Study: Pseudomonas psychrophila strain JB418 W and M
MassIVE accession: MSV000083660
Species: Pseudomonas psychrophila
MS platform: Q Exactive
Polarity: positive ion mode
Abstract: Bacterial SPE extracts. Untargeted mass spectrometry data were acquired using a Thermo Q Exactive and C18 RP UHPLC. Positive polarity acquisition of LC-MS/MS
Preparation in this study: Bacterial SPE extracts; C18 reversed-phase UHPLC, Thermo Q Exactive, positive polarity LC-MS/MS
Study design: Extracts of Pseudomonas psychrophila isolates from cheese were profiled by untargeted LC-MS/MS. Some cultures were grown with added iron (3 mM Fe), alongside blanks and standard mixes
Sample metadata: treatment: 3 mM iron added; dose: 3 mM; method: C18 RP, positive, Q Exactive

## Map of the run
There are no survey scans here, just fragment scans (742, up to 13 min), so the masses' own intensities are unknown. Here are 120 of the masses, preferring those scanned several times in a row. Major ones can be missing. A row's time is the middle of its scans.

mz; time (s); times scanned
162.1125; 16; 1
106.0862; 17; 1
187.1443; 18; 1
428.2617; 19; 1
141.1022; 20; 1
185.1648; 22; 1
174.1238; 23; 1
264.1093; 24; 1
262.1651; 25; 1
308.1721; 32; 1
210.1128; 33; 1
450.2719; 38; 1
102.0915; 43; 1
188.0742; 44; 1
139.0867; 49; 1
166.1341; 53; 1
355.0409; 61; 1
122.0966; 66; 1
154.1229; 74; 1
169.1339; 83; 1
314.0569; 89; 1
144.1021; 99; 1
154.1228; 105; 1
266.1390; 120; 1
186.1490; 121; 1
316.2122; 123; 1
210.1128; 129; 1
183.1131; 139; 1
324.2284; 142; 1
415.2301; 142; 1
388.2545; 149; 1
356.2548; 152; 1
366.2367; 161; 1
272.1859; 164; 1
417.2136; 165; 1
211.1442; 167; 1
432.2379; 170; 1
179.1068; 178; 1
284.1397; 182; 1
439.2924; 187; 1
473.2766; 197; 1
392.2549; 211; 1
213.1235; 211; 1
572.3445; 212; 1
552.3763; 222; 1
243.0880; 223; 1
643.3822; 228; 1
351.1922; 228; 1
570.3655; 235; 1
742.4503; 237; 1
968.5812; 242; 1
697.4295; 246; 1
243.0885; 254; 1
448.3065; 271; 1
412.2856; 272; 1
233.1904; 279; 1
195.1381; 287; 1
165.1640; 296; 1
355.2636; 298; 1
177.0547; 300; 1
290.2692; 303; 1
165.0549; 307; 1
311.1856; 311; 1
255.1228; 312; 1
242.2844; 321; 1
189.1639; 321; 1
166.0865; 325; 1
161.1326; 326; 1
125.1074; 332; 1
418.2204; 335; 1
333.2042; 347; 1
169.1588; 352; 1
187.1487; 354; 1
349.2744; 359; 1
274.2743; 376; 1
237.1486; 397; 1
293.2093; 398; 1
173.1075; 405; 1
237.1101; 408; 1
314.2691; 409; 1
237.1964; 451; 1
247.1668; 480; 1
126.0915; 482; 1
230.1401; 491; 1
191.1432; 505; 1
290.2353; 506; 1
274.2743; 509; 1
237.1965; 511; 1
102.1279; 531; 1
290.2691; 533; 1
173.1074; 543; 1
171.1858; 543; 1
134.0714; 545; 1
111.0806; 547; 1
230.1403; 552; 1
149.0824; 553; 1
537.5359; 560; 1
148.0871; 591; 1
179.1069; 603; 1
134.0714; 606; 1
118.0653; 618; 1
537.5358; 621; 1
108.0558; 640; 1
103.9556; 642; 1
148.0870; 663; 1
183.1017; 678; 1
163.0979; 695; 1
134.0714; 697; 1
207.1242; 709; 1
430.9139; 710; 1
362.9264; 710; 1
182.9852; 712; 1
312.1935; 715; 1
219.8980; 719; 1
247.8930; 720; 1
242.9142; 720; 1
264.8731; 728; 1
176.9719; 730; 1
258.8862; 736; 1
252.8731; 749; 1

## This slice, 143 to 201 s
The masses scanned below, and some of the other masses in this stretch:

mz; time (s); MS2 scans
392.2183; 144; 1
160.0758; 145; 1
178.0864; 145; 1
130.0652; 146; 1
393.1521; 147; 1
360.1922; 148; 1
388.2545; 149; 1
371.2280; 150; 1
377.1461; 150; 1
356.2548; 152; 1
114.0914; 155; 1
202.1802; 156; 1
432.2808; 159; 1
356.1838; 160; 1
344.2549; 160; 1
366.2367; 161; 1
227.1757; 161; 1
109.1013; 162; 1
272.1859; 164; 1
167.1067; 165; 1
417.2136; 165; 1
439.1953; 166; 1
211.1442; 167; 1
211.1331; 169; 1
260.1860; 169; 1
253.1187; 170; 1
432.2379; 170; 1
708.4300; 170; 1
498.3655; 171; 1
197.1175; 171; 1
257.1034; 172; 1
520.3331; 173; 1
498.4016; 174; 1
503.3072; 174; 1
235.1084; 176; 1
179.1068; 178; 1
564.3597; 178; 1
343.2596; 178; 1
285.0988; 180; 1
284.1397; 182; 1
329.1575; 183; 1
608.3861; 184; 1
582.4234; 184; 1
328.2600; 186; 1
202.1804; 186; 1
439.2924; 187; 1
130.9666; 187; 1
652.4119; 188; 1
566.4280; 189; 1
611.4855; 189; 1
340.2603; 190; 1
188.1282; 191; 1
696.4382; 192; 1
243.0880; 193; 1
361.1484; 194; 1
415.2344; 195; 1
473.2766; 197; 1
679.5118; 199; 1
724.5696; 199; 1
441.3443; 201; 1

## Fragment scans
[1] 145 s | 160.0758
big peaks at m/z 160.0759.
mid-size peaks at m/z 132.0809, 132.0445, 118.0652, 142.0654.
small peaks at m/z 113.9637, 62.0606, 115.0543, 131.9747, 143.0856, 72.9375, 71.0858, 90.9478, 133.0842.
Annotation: Assigned ions: 132.0809 C9H10N+, 132.0445 C8H6NO+, 118.0652 C8H8N+. The ion is C10H10NO+. Confidence 1.00.

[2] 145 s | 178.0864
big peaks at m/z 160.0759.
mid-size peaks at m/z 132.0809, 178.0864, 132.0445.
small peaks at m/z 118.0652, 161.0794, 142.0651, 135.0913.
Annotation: Assigned product ions: 160.0759 C10H10NO+, 132.0809 C9H10N+, 132.0445 C8H6NO+. C10H12NO2+; most likely C10H11NO2 as [M+H]+. No structure assigned. Confidence 0.90.
Candidates for C10H11NO2 [M+H]+, with the chance of each: 9% 3-(2-hydroxyethyl)-1,3-dihydroindol-2-one, O=C1Nc2ccccc2C1CCO; 8% 3-hydroxy-1,3,4,5-tetrahydro-1-benzazepin-2-one, O=C1Nc2ccccc2CCC1O; 4% 3a-Hydroxyfuroindoline, OC12CCOC1Nc1ccccc12; 3% CC1c2ccccc2NC(=O)C1O (in silico); 76% something else

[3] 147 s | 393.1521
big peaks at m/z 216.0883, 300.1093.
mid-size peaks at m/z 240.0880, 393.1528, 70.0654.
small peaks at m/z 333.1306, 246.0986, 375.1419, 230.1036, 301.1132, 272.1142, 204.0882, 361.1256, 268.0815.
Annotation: [M+H]+ of C16H20N6O6; best candidate, uncertain: COC(=O)NC(C(=O)OC)C(O)Cc1c(C)nc2n(C)c3nc[nH]c3c(=O)n12. Confidence 0.66. Class: Carboxylic acids and derivatives.
Candidates for C16H20N6O6 [M+H]+, with the chance of each: 66% COC(=O)NC(C(=O)OC)C(O)Cc1c(C)nc2n(C)c3nc[nH]c3c(=O)n12; 3% COC(=O)NC(CC(O)c1c(C)nc2n(C)c3nc[nH]c3c(=O)n12)C(=O)OC (in silico); 31% something else

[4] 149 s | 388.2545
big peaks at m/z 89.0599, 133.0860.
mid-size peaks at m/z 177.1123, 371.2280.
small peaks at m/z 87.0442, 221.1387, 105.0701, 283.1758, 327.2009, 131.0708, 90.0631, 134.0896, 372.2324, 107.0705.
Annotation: [M+NH4]+ of C16H34O9: Octaethylene glycol, OCCOCCOCCOCCOCCOCCOCCOCCO. Confidence 0.90. Class: Organooxygen compounds.
Candidates for C16H34O9 [M+NH4]+, with the chance of each: 90% Octaethylene glycol, OCCOCCOCCOCCOCCOCCOCCOCCO; 10% something else

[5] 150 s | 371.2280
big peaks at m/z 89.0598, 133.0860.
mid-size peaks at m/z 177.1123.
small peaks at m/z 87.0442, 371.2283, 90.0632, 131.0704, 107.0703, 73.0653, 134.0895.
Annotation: Comes out with scan 4, and the two masses fit one molecule, C16H34O9, as [M+NH4]+ there and [M+H]+ here. [M+H]+ of C16H34O9: Octaethylene glycol, OCCOCCOCCOCCOCCOCCOCCOCCO. Confidence 0.92.
Candidates for C16H34O9 [M+H]+, with the chance of each: 92% Octaethylene glycol, OCCOCCOCCOCCOCCOCCOCCOCCO; 8% something else

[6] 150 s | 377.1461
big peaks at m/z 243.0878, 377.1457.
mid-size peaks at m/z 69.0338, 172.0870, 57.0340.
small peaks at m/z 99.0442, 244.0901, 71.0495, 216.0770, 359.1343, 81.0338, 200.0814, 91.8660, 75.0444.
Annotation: Putatively Riboflavin (C17H20N4O6, [M+H]+): Cc1cc2nc3c(=O)[nH]c(=O)nc-3n(CC(O)C(O)C(O)CO)c2cc1C No standard was run, so an isomer is possible. Compound class: Pteridines and derivatives.

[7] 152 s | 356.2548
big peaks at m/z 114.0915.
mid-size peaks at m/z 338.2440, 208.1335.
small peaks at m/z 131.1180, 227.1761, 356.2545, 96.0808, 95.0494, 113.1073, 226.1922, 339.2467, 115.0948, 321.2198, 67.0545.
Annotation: Assigned product ions: 338.2440 C18H32N3O3+, 227.1761 C12H23N2O2+, 208.1335 C12H18NO2+, 131.1180 C6H15N2O+, 114.0915 C6H12NO+, 96.0808 C6H10N+. C18H34N3O4+; most likely C18H33N3O4 as [M+H]+. No structure assigned. Confidence 0.96.
Candidates for C18H33N3O4 [M+H]+, with the chance of each: 23% CC(=O)CCCC(=O)NCCCCCC(=O)NCCCCCC(N)=O (in silico); 77% something else

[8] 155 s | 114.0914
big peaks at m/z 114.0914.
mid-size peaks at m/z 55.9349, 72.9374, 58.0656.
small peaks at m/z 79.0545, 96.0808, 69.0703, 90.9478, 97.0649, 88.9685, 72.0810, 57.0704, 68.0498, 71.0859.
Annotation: Precursor loses NH3 to 97.0649, H2O to 96.0808, H2O + NH3 to 79.0545, CH3NO to 69.0703. Peaks explained: 96.0808 C6H10N+, 79.0545 C6H7+, 58.0656 C3H8N+. C6H12NO+; most likely C6H11NO as [M+H]+. No structure assigned.

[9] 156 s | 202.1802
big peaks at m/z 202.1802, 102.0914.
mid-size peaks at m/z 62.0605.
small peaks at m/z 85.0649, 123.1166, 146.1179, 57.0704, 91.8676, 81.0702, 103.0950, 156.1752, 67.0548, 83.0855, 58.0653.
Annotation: 4-Hydroxy-1-(2-hydroxyethyl)-2,2,6,6-tetramethylpiperidine, C11H23NO2, [M+H]+, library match (level 2). SMILES CC1(C)CC(O)CC(C)(C)N1CCO

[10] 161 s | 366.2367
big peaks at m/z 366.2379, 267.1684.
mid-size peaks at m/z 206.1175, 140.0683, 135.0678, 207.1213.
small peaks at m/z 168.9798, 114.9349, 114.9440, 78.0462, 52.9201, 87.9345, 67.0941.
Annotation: C17H33N3NaO4+; most likely C17H33N3O4 as [M+Na]+. No structure assigned. This scan alone may not settle the call. Confidence 0.93.

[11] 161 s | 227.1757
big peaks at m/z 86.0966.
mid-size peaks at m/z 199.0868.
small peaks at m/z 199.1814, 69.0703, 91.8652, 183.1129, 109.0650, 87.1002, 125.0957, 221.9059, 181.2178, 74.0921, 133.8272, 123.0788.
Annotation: Fragments: 199.1814 C11H23N2O+, 86.0966 C5H12N+, 69.0703 C5H9+. The ion is C12H23N2O2+. Confidence 0.99.

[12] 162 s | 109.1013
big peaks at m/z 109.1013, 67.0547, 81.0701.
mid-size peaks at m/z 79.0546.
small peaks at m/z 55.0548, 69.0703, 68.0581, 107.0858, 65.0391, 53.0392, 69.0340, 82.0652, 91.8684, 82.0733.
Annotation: The ion is C8H13+. Confidence 1.00.

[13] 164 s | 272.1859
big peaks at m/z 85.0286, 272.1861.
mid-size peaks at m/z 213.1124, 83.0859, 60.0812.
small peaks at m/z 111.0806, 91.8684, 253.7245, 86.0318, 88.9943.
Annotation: Fragments are those of a acylcarnitine. Mass fits CAR 7:1, C14H25NO4, as [M+H]+.

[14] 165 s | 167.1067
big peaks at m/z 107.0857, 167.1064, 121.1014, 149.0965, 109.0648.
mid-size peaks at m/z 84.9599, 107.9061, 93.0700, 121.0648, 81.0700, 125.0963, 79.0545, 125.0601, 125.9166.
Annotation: The ion is C10H15O2+. Confidence 1.00.

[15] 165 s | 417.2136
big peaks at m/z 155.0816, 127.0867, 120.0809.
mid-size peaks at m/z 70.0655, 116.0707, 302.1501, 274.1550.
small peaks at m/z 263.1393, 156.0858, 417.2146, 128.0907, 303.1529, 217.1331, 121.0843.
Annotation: Peaks explained: 155.0816 C7H11N2O2+, 127.0867 C6H11N2O+, 120.0809 C8H10N+. C21H29N4O5+; most likely C21H28N4O5 as [M+H]+. No structure assigned. Confidence 1.00.
Candidates for C21H28N4O5 [M+H]+, with the chance of each: 21% NCC(=O)N1CCCC1C(=O)NC(Cc1ccccc1)C(=O)N1CCCC1C(=O)O (in silico); 79% something else

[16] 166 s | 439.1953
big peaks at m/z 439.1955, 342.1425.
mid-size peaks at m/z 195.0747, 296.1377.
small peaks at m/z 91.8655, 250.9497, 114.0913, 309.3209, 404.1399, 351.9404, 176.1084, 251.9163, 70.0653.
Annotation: Comes out with scan 15, and together they fit one molecule, C21H28N4O5, as [M+H]+ there and [M+Na]+ here. So this ion is probably C21H28N4NaO5+.
Candidates for C21H28N4O5 [M+Na]+, with the chance of each: 16% NCC(=O)N1CCCC1C(=O)NC(Cc1ccccc1)C(=O)N1CCCC1C(=O)O (in silico); 84% something else

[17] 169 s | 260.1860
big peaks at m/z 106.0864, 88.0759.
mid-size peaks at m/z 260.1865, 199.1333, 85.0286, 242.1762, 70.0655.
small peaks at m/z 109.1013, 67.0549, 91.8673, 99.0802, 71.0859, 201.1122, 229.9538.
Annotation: Fragments: 242.1762 C13H24NO3+, 199.1333 C11H19O3+, 106.0864 C4H12NO2+, 88.0759 C4H10NO+, 85.0286 C4H5O2+, 70.0655 C4H8N+. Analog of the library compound (O=C(CCCCCCCCCO)N(CCO)CCO); mass difference -16.0313, -CH4. (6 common, 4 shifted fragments) That gives C13H25NO4 ([M+H]+). The scaffold is a hypothesis.

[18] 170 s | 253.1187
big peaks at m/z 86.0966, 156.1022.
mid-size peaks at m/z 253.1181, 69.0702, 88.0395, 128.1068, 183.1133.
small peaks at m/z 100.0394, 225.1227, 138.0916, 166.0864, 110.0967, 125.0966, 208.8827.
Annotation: The ion is C12H17N2O4+. Confidence 0.98.

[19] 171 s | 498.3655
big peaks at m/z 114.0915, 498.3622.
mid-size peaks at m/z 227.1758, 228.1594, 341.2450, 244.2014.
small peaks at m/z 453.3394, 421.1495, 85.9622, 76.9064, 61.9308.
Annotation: C25H48N5O5+; most likely C25H47N5O5 as [M+H]+. No structure assigned. Confidence 0.82.
Candidates for C25H47N5O5 [M+H]+, with the chance of each: 18% NC(=O)CCCCCNC(=O)CCCCCNC(=O)CCCCCNC(=O)CCCCCNC=O (in silico); 82% something else

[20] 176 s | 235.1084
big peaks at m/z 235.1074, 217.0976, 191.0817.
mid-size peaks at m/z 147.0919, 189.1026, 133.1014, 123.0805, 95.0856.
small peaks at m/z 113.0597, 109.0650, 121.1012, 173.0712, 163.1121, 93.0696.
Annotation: Precursor loses H2O to 217.0976, CH2O2 to 189.1026. [M+H]+ of C12H14N2O3; best candidate, uncertain: 4-(2-hydroxyethyl)-6,7-dimethyl-1H-quinoxaline-2,3-dione, Cc1cc2[nH]c(=O)c(=O)n(CCO)c2cc1C. Confidence 0.52.
Candidates for C12H14N2O3 [M+H]+, with the chance of each: 52% 4-(2-hydroxyethyl)-6,7-dimethyl-1H-quinoxaline-2,3-dione, Cc1cc2[nH]c(=O)c(=O)n(CCO)c2cc1C; 48% something else

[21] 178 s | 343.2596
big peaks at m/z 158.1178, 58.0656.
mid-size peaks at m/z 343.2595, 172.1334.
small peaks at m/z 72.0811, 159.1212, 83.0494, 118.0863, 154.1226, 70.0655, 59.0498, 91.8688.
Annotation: Formula C18H34N2O4 ([M+H]+), rings plus double bonds: 3. No structure assigned.

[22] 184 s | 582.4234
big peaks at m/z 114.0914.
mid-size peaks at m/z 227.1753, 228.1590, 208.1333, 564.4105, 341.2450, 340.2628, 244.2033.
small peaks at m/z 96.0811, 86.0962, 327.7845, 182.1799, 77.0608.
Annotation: Assigned product ions: 228.1590 C12H22NO3+, 227.1753 C12H23N2O2+, 114.0914 C6H12NO+. Ion formula probably C30H56N5O6+. Confidence 0.71.

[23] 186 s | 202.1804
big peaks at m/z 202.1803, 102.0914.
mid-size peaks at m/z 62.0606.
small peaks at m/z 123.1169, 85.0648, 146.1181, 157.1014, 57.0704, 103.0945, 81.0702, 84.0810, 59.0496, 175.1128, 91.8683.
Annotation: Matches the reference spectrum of 4-Hydroxy-1-(2-hydroxyethyl)-2,2,6,6-tetramethylpiperidine. Formula C11H23NO2, ion [M+H]+, structure CC1(C)CC(O)CC(C)(C)N1CCO.

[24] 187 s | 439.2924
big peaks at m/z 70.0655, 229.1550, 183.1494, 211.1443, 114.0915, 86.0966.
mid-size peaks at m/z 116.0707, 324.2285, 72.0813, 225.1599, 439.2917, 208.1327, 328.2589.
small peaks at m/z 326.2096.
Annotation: Peaks explained: 229.1550 C11H21N2O3+, 211.1443 C11H19N2O2+, 183.1494 C10H19N2O+, 70.0655 C4H8N+. C22H39N4O5+; most likely C22H38N4O5 as [M+H]+. No structure assigned. Confidence 0.96.
Candidates for C22H38N4O5 [M+H]+, with the chance of each: 4% CC(C)CC(N)C(=O)N1CCCC1C(=O)N1CCCC1C(=O)NC(CC(C)C)C(=O)O; 4% CCC(C)C(NC(=O)C1CCCN1C(=O)C1CCCN1C(=O)C(N)CC(C)C)C(=O)O (in silico); 3% CCC(C)C(N)C(=O)N1CCCC1C(=O)N1CCCC1C(=O)NC(C(=O)O)C(C)CC (in silico); 3% CCC(C)C(N)C(=O)N1CCCC1C(=O)N1CCCC1C(=O)NC(CC(C)C)C(=O)O (in silico); 86% something else

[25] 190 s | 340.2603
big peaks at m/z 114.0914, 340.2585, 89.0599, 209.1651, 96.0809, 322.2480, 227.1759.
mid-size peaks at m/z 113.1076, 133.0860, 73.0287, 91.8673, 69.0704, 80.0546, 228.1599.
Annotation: Peaks explained: 227.1759 C12H23N2O2+, 209.1651 C12H21N2O+, 114.0914 C6H12NO+, 96.0809 C6H10N+. Tentatively O=C1CCCCCNC(=O)CCCCCNC(=O)CCCCCN1 or a related isomer (C18H33N3O3, [M+H]+). Confidence 0.52. Class: Lactams.
Candidates for C18H33N3O3 [M+H]+, with the chance of each: 43% O=C1CCCCCNC(=O)CCCCCNC(=O)CCCCCN1; 57% something else

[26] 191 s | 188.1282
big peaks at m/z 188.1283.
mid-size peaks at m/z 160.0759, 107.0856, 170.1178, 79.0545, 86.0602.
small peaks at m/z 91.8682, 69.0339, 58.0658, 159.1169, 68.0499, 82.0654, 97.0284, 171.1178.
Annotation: Precursor loses H2O to 170.1178. The ion is C9H18NO3+. Confidence 0.99.

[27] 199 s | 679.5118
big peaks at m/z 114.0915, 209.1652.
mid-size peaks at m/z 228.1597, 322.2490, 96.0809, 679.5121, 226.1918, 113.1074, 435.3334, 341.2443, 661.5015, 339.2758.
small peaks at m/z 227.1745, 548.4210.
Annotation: Assigned ions: 322.2490 C18H32N3O2+, 228.1597 C12H22NO3+, 226.1918 C12H24N3O+, 209.1652 C12H21N2O+, 114.0915 C6H12NO+, 96.0809 C6H10N+. The ion is C36H67N6O6+. Confidence 0.90. Class: Lactams.

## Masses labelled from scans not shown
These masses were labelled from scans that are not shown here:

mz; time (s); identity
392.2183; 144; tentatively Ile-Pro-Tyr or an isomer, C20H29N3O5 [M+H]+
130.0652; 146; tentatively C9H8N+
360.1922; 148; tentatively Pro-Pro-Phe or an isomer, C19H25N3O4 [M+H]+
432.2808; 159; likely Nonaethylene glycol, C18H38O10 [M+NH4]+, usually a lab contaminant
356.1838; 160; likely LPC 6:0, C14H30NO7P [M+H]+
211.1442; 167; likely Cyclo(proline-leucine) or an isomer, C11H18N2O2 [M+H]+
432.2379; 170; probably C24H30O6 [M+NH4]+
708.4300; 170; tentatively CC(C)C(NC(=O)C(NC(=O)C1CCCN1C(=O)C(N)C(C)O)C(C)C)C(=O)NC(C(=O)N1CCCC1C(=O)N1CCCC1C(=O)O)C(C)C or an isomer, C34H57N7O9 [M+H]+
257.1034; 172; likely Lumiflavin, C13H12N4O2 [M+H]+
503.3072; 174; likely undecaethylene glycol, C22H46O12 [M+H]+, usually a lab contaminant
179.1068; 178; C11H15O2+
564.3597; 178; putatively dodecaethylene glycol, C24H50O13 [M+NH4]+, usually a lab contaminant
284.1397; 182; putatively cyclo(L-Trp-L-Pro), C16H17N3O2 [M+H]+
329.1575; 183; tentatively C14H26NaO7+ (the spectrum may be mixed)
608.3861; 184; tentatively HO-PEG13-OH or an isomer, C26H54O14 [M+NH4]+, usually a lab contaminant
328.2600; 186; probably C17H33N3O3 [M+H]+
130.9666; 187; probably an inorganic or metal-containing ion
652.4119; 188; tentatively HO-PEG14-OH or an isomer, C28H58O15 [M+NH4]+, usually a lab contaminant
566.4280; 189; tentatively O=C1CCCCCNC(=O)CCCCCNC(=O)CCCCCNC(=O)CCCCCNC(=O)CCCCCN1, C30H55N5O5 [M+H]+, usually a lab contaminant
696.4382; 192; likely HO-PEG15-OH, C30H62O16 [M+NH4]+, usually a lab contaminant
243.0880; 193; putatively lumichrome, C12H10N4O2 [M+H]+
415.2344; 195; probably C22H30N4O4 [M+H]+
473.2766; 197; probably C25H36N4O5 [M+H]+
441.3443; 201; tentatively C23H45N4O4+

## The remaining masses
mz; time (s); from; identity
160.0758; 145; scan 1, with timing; probably [M+H-H2O]+ of the molecule that gives 178.0864 (C10H11NO2)
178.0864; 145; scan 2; probably C10H11NO2 [M+H]+
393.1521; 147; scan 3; tentatively COC(=O)NC(C(=O)OC)C(O)Cc1c(C)nc2n(C)c3nc[nH]c3c(=O)n12, C16H20N6O6 [M+H]+
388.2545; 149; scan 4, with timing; probably [M+NH4]+ of the molecule that gives 371.2280 (Octaethylene glycol), usually a lab contaminant
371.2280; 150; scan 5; Octaethylene glycol, C16H34O9 [M+H]+, usually a lab contaminant
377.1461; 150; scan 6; putatively Riboflavin, C17H20N4O6 [M+H]+
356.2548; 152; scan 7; probably C18H33N3O4 [M+H]+
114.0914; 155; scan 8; probably C6H11NO [M+H]+
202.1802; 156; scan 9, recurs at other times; putatively 4-Hydroxy-1-(2-hydroxyethyl)-2,2,6,6-tetramethylpiperidine, C11H23NO2 [M+H]+, usually a lab contaminant (perhaps background, or a peak's tail)
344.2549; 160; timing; probably [M+H]+ of the molecule that gives 366.2367 (C17H33N3O4)
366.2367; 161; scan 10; probably C17H33N3O4 [M+Na]+
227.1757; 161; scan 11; C12H23N2O2+
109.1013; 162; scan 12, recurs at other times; C8H13+ (perhaps background, or a peak's tail)
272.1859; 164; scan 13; CAR 7:1, C14H25NO4 [M+H]+
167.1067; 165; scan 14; C10H15O2+
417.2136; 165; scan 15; probably C21H28N4O5 [M+H]+
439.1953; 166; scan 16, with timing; probably [M+Na]+ of the molecule that gives 417.2136 (C21H28N4O5)
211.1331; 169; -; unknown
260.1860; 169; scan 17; probably C13H25NO4 [M+H]+
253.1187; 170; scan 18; C12H17N2O4+
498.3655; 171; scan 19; probably C25H47N5O5 [M+H]+
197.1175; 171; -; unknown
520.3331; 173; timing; probably [M+NH4]+ of the molecule that gives 503.3072 (likely undecaethylene glycol), usually a lab contaminant
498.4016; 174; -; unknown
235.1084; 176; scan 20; tentatively 4-(2-hydroxyethyl)-6,7-dimethyl-1H-quinoxaline-2,3-dione, C12H14N2O3 [M+H]+
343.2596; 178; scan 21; probably C18H34N2O4 [M+H]+
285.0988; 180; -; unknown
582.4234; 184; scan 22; tentatively C30H56N5O6+
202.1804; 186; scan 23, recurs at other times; putatively 4-Hydroxy-1-(2-hydroxyethyl)-2,2,6,6-tetramethylpiperidine, C11H23NO2 [M+H]+, usually a lab contaminant (perhaps background, or a peak's tail)
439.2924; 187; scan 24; probably C22H38N4O5 [M+H]+
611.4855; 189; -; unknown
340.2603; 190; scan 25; tentatively O=C1CCCCCNC(=O)CCCCCNC(=O)CCCCCN1 or an isomer, C18H33N3O3 [M+H]+, usually a lab contaminant
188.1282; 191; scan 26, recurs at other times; C9H18NO3+ (perhaps background, or a peak's tail)
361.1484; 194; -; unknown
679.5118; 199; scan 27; C36H67N6O6+
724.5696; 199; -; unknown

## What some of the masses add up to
- At 145 s, 2 masses probably come from one molecule, C10H11NO2: 178.0864 [M+H]+ and 160.0758 [M+H-H2O]+.
- At 150 s, 2 masses probably come from one molecule, Octaethylene glycol (C16H34O9), usually a lab contaminant: 371.2280 [M+H]+ and 388.2545 [M+NH4]+.
- At 161 s, 2 masses probably come from one molecule, C17H33N3O4: 366.2367 [M+Na]+ and 344.2549 [M+H]+.
- At 165 s, 2 masses probably come from one molecule, C21H28N4O5: 417.2136 [M+H]+ and 439.1953 [M+Na]+.
- At 174 s, 2 masses probably come from one molecule, likely undecaethylene glycol (C22H46O12), usually a lab contaminant: 503.3072 [M+H]+ and 520.3331 [M+NH4]+.